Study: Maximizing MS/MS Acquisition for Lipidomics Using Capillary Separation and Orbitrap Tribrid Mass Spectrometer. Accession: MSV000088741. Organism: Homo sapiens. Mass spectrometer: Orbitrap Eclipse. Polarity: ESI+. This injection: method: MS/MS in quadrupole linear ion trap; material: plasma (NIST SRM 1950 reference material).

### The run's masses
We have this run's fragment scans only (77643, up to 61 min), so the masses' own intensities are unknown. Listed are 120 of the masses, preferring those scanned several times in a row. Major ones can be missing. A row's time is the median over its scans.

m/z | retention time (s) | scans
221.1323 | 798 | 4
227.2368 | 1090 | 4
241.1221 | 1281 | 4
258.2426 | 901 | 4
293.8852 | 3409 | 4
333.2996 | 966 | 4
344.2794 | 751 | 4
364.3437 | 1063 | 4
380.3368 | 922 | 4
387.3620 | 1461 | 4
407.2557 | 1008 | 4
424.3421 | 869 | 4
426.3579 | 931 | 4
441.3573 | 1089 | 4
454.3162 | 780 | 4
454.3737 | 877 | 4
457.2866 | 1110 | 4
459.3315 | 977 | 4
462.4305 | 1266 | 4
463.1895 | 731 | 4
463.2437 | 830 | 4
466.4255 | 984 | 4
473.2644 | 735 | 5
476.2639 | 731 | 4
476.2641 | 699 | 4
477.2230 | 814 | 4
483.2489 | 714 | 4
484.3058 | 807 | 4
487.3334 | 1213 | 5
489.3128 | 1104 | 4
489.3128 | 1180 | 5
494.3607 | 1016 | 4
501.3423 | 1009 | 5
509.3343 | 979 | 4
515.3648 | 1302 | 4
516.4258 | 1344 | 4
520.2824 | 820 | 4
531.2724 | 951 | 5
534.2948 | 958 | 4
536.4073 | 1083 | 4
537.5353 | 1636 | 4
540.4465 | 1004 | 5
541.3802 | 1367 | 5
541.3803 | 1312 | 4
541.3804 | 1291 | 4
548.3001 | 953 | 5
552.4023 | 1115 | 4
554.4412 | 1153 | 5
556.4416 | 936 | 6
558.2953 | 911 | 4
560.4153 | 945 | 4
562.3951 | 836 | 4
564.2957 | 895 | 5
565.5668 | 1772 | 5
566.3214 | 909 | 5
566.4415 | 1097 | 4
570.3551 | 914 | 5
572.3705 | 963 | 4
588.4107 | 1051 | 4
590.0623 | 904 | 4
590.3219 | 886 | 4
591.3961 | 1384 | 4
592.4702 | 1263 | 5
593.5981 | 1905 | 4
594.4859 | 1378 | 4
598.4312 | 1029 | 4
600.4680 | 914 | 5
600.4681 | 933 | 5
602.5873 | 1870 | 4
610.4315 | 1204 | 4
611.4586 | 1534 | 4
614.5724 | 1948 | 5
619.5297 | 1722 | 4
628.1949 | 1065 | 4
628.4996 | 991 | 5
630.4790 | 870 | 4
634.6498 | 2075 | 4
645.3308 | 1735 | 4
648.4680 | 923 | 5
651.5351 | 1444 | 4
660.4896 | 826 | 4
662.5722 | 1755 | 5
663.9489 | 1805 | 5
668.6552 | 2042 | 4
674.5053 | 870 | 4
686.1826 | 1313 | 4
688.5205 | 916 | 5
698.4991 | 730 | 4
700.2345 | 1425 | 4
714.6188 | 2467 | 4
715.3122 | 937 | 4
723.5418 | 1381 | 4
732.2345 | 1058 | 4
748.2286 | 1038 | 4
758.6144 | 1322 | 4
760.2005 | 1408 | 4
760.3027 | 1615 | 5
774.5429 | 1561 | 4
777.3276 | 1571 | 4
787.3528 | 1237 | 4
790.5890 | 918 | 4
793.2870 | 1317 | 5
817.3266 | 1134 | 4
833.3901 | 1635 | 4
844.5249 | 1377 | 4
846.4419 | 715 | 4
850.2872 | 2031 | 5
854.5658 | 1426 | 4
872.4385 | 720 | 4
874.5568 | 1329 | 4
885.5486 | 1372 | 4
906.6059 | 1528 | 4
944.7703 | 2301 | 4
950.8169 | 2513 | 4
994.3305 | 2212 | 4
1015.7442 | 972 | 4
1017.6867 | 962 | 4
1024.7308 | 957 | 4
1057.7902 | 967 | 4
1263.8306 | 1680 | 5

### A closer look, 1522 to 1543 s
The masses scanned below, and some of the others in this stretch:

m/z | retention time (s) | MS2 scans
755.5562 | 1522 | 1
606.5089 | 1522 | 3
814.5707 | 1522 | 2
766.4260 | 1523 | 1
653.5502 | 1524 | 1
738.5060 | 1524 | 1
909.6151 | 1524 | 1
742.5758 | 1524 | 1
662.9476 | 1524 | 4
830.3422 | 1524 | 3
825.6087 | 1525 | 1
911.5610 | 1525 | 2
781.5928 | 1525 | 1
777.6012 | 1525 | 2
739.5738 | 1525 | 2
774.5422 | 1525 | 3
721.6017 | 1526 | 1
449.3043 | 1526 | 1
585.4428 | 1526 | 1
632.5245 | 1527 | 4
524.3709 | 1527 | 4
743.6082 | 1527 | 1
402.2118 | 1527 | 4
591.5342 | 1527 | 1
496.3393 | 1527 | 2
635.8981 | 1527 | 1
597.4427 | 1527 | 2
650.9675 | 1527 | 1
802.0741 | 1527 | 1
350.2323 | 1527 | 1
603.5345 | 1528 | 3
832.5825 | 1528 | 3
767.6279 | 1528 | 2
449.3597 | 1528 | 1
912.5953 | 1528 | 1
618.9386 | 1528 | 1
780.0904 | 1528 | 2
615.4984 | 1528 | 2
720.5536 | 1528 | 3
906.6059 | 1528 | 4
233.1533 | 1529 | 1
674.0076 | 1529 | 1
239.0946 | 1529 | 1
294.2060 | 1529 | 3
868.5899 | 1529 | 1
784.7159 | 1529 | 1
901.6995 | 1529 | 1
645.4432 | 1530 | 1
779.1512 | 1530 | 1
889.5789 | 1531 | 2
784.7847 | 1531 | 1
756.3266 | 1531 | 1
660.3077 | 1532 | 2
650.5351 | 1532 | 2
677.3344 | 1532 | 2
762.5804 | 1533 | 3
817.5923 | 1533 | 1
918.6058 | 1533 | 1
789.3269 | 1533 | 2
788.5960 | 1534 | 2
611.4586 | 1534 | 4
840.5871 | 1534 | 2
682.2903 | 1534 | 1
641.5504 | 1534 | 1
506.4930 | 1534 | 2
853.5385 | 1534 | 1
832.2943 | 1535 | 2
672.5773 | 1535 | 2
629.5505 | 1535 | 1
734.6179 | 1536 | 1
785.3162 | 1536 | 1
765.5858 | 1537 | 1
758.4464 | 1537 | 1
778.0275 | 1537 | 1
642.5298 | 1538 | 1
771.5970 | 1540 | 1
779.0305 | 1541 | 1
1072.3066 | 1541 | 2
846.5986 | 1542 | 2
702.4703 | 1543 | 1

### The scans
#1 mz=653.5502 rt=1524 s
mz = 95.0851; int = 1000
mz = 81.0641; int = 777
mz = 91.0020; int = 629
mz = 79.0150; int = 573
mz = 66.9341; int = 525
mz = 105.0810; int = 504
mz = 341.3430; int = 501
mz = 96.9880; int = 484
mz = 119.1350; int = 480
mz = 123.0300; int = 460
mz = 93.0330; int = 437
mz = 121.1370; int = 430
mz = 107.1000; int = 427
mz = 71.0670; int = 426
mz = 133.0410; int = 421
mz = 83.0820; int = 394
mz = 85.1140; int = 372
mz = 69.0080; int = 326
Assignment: No confident match or formula.

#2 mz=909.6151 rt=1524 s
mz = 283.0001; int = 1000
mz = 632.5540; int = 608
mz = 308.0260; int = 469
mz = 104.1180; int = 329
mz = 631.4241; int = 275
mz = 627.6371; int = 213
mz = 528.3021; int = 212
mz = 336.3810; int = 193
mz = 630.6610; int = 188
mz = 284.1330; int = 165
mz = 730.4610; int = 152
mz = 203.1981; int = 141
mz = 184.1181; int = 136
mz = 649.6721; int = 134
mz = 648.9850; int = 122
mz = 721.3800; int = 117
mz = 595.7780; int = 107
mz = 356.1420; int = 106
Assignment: No confident match or formula.

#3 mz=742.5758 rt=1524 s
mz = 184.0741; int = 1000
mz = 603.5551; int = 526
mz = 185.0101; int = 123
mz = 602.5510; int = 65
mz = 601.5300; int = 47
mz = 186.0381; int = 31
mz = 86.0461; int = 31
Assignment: [M+H]+ of PC O-34:3, C42H80NO7P (rule-based lipid annotation).
Peak formulas, by exact mass:
  m/z 602.5510 C39H72NO3+ (loss of C3H9O4P)
  m/z 601.5300 C36H74O4P+ (loss of C6H7NO3)

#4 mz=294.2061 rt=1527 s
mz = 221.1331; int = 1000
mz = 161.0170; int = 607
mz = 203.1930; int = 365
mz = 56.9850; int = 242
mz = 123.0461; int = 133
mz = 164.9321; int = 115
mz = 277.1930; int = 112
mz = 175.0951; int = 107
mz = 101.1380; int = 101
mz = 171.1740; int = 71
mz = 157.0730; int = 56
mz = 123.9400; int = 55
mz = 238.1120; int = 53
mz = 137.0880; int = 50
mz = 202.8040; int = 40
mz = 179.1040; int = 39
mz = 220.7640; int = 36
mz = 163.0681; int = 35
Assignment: Best ion formula, uncertain: C17H28NO3+. Much of the strong signal is not assigned to this ion.

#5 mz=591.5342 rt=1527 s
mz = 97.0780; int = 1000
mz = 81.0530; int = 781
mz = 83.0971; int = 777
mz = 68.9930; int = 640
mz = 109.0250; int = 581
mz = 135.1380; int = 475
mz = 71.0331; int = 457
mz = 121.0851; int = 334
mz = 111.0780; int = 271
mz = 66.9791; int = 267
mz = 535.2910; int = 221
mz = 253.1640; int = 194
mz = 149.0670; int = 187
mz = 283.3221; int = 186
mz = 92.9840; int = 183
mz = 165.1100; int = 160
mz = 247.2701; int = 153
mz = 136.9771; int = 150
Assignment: Not annotated.

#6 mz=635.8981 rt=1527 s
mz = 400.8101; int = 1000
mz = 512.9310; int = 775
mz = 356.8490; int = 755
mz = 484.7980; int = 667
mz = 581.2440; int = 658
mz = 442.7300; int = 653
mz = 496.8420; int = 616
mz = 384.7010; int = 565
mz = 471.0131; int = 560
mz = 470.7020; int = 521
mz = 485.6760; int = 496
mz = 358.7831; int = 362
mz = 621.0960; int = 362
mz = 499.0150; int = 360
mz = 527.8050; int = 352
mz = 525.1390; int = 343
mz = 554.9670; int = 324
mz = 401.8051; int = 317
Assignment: Reads as inorganic or metal-containing ion.

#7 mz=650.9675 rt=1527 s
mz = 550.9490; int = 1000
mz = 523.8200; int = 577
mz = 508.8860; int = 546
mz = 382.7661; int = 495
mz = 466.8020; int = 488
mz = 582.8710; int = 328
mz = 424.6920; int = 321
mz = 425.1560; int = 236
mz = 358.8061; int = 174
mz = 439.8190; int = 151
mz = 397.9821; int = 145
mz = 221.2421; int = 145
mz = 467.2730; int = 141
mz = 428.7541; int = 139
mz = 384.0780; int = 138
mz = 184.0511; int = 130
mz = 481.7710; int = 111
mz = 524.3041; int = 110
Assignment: Reads as inorganic or metal-containing ion.

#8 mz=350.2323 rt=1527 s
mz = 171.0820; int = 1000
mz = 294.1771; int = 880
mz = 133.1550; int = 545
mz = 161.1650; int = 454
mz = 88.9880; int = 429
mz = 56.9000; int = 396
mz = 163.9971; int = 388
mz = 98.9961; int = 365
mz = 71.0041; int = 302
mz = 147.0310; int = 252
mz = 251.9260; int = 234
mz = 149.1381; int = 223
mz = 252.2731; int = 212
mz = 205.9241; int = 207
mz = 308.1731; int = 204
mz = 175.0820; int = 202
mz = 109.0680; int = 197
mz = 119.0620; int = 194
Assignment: Best ion formula, uncertain: C20H32NO4+. Much of the strong signal is not assigned to this ion.

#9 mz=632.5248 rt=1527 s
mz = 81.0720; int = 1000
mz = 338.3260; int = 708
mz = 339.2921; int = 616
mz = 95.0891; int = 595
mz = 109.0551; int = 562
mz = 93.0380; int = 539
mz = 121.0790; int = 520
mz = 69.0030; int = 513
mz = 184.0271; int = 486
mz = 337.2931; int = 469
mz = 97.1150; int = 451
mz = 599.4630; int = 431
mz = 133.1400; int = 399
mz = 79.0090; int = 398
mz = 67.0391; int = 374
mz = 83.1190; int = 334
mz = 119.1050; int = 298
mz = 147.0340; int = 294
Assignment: Best ion formula, uncertain: C39H70NO5+. Much of the strong signal is not assigned to this ion.

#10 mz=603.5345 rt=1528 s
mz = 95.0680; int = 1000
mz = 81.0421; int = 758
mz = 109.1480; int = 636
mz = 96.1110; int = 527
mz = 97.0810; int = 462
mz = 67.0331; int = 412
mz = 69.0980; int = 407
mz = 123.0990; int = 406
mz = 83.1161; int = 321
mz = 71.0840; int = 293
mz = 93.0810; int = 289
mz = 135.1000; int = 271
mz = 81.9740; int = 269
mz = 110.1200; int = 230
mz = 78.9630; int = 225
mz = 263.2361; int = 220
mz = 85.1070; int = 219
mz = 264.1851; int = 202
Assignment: Best ion formula, uncertain: C39H71O4+. Much of the strong signal is not assigned to this ion.

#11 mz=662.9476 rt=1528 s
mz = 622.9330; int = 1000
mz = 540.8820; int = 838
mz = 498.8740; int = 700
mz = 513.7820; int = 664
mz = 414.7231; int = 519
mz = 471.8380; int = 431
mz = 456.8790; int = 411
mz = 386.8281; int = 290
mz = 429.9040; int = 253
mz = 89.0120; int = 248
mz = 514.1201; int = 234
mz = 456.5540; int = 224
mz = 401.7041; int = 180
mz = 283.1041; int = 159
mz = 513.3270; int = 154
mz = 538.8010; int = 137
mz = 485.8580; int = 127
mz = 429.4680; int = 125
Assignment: Reads as inorganic or metal-containing ion.

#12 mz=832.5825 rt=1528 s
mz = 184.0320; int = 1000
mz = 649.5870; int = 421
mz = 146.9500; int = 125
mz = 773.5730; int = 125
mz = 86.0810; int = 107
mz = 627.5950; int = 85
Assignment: Ion formula C48H83NO8P+; adduct and structure open. A better scan would help confirm this.

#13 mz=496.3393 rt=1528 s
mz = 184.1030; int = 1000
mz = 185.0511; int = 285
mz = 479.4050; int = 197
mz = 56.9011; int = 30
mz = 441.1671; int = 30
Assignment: Best ion formula, uncertain: C24H51NO7P+. Much of the strong signal is not assigned to this ion.

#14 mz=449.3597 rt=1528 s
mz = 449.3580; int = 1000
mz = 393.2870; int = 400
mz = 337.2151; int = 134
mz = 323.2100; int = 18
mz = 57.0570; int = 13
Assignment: Best ion formula, uncertain: C26H50NaO4+. Another ion of the same compound would help confirm this.

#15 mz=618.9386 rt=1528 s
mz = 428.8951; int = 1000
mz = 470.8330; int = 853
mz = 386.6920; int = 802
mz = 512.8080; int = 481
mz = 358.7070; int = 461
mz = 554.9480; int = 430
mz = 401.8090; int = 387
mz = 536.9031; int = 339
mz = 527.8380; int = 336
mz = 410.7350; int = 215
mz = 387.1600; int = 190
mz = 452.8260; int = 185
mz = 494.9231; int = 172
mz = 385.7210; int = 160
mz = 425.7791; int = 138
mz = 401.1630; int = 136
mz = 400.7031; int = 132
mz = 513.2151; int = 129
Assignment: Reads as inorganic or metal-containing ion.

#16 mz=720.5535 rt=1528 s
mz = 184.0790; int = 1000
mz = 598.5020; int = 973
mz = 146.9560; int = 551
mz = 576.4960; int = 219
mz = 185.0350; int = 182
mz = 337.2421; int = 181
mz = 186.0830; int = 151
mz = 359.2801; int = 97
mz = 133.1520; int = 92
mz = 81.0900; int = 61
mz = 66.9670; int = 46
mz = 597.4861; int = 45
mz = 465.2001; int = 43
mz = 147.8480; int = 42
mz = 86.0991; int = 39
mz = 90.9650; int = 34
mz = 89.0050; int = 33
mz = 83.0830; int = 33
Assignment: Best ion formula, uncertain: C39H79NO8P+. A better scan would help confirm this. Much of the strong signal is not assigned to this ion.

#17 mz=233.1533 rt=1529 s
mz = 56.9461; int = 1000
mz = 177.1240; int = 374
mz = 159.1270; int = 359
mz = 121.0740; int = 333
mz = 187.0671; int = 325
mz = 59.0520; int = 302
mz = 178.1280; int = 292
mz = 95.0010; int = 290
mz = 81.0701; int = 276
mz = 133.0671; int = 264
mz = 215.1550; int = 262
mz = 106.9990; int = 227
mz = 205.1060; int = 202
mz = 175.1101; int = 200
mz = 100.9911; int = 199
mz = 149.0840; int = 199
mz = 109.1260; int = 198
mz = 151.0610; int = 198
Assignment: Unassigned.

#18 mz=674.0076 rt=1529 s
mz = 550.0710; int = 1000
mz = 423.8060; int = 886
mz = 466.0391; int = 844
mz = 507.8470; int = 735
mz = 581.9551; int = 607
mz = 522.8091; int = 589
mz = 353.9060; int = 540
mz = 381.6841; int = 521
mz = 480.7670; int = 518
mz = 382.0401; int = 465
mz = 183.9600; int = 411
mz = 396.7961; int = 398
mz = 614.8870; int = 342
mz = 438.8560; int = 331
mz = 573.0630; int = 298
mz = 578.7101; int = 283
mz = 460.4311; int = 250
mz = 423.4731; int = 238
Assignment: Reads as inorganic or metal-containing ion.

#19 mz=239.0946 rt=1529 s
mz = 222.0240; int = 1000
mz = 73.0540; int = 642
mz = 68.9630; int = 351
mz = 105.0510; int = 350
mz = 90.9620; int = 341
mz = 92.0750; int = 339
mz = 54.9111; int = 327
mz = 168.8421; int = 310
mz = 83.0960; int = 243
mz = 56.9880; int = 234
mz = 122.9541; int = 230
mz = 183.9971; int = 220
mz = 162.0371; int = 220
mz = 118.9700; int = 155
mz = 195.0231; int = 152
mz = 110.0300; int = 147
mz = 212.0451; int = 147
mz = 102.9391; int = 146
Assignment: Unknown.

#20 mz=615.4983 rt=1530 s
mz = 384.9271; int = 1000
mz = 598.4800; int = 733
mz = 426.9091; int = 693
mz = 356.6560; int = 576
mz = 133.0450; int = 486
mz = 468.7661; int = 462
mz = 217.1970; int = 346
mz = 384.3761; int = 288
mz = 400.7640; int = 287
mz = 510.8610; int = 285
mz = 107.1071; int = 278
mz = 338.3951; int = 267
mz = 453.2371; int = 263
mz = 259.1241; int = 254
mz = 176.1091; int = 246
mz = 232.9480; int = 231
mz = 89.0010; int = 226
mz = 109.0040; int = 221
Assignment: Best ion formula, uncertain: C39H67O5+. A better scan would help confirm this. Much of the strong signal is not assigned to this ion.

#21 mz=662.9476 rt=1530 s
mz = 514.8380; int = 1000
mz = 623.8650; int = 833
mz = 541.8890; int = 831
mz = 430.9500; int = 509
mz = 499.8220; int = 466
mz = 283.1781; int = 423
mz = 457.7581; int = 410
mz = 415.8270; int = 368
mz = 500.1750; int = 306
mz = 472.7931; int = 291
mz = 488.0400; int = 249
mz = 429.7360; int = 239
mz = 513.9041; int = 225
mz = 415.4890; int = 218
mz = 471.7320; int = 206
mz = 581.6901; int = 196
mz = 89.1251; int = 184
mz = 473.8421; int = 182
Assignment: Reads as inorganic or metal-containing ion.

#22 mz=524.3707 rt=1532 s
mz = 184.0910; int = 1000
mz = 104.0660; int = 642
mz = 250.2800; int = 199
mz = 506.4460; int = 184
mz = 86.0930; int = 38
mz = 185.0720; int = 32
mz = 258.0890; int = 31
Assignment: Ion formula C26H55NO7P+; adduct and structure open. A better scan would help confirm this. Much of the strong signal is not assigned to this ion.

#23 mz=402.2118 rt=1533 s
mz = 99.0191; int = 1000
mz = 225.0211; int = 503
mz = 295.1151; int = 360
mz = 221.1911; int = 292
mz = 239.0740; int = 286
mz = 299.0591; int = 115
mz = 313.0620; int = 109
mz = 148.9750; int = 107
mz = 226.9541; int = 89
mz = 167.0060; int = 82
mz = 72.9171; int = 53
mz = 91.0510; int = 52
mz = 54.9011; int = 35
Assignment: Reads as siloxane background ion. A better scan would help confirm this.

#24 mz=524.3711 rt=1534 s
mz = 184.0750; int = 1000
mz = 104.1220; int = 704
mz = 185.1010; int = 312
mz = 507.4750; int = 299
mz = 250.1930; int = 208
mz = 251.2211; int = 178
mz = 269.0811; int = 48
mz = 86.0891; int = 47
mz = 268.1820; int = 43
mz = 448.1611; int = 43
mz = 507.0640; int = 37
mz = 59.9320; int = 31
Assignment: Ion formula C26H55NO7P+; adduct and structure open. Much of the strong signal is not assigned to this ion.

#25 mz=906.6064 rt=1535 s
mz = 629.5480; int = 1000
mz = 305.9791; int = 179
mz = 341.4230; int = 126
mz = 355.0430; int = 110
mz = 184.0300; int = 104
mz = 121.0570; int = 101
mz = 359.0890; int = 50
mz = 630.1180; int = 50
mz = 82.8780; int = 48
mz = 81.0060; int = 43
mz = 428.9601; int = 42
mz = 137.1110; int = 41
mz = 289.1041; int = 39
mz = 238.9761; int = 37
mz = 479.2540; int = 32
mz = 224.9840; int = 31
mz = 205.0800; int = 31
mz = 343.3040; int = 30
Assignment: [M+NH4]+ of PI 38:3, C47H85O13P (rule-based lipid annotation). Only the total of carbons and double bonds is known.
Peak formulas, by exact mass:
  m/z 629.5480 C41H73O4+

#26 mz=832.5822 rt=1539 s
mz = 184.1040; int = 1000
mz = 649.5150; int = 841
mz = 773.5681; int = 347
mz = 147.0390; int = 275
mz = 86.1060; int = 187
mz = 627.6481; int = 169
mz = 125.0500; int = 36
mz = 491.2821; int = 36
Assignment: Best ion formula, uncertain: C46H84NNaO8P+.

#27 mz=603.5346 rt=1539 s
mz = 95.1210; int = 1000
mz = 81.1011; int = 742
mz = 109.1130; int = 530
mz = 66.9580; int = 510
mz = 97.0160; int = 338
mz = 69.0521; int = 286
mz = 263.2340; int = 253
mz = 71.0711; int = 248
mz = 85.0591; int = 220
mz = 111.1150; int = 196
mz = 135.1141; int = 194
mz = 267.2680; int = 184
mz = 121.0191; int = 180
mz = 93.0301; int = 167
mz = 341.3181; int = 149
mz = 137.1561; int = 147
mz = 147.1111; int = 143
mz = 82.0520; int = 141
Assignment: Best ion formula, uncertain: C39H71O4+.

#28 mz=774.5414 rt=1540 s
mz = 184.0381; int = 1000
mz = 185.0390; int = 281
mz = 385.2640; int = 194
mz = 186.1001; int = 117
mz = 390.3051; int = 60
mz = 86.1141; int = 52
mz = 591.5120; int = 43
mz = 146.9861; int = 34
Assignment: Best ion formula, uncertain: C45H77NO7P+. A better scan would help confirm this.
Peak formulas, by exact mass:
  m/z 591.5120 C41H67O2+ (loss of C4H10NO5P)
  m/z 184.0381 C11H6NO2+

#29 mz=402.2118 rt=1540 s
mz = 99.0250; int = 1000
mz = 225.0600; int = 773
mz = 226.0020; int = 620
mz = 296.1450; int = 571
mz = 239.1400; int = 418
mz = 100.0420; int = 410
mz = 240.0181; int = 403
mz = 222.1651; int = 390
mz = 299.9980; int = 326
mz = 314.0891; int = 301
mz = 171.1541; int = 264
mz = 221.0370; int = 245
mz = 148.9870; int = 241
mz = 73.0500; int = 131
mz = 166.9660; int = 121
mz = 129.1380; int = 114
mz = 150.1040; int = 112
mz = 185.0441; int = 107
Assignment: Reads as siloxane background ion. A better scan would help confirm this.

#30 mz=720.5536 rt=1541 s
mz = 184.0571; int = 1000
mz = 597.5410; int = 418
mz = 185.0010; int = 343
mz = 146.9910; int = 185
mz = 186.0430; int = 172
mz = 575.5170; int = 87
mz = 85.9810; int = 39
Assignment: Best ion formula, uncertain: C39H79NO8P+.

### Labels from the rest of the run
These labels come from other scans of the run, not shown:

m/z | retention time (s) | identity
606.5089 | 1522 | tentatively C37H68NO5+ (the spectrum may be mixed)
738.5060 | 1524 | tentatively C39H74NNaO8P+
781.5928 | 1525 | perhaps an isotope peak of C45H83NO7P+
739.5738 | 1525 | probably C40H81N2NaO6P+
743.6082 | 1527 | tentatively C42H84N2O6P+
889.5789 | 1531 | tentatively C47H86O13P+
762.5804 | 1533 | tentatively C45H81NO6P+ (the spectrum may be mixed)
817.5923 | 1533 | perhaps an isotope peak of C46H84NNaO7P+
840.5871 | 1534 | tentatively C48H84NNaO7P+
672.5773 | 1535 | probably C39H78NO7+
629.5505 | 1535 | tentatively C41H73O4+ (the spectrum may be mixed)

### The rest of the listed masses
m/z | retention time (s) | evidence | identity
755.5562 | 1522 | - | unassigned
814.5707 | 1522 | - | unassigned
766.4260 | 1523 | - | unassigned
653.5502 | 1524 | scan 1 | unassigned
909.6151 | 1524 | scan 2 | unassigned
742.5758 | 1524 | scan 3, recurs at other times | PC O-34:3, C42H80NO7P [M+H]+ (perhaps background, or a peak's tail)
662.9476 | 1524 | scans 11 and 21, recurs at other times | probably an inorganic or metal-containing ion (perhaps background, or a peak's tail)
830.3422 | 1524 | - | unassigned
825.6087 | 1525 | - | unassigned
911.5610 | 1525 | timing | probably [M+Na]+ of the molecule that gives 906.6059 (PI 38:3)
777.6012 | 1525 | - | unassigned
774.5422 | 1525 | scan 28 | tentatively C45H77NO7P+
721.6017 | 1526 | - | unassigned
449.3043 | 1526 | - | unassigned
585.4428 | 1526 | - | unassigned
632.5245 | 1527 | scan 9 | tentatively C39H70NO5+ (the spectrum may be mixed)
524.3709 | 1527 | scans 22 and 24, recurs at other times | probably C26H55NO7P+ (the spectrum may be mixed) (perhaps background, or a peak's tail)
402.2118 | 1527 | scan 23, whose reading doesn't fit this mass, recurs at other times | unassigned (perhaps background, or a peak's tail)
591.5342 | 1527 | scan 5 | unassigned
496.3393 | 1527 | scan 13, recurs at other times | tentatively C24H51NO7P+ (the spectrum may be mixed) (perhaps background, or a peak's tail)
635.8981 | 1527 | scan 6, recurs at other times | probably an inorganic or metal-containing ion (perhaps background, or a peak's tail)
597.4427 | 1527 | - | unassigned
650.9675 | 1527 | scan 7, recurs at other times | probably an inorganic or metal-containing ion (perhaps background, or a peak's tail)
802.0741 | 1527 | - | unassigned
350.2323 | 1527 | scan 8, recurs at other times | tentatively C20H32NO4+ (the spectrum may be mixed) (perhaps background, or a peak's tail)
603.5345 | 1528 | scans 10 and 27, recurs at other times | tentatively C39H71O4+ (the spectrum may be mixed) (perhaps background, or a peak's tail)
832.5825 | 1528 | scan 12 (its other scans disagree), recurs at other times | probably C48H83NO8P+ (perhaps background, or a peak's tail)
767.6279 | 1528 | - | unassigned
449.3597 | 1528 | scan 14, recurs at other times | tentatively C26H50NaO4+ (perhaps background, or a peak's tail)
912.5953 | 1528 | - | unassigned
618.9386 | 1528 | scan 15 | probably an inorganic or metal-containing ion
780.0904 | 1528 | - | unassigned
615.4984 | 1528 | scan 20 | tentatively C39H67O5+ (the spectrum may be mixed)
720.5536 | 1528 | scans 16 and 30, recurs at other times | tentatively C39H79NO8P+ (the spectrum may be mixed) (perhaps background, or a peak's tail)
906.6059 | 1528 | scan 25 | PI 38:3, C47H85O13P [M+NH4]+
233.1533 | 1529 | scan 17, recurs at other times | unassigned (perhaps background, or a peak's tail)
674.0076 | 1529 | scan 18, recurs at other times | probably an inorganic or metal-containing ion (perhaps background, or a peak's tail)
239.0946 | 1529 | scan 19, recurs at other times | unassigned (perhaps background, or a peak's tail)
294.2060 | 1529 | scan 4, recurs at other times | tentatively C17H28NO3+ (the spectrum may be mixed) (perhaps background, or a peak's tail)
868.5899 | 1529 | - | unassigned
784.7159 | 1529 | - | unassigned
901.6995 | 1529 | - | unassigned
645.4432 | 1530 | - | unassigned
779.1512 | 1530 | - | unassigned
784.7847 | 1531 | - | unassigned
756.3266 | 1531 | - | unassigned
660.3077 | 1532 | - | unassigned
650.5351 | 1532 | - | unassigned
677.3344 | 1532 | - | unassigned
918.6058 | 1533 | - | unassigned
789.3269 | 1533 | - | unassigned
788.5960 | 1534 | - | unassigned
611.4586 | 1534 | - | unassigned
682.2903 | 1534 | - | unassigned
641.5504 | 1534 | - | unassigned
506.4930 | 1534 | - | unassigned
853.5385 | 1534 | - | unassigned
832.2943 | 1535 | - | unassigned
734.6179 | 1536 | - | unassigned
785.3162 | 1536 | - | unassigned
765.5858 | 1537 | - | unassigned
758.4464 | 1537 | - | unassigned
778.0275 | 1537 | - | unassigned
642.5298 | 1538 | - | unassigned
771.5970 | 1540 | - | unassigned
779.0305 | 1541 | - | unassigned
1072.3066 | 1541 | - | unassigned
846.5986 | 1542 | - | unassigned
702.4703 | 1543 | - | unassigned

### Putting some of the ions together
- At 1528 s, 2 masses probably come from one molecule, PI 38:3 (C47H85O13P): 906.6059 [M+NH4]+ and 911.5610 [M+Na]+.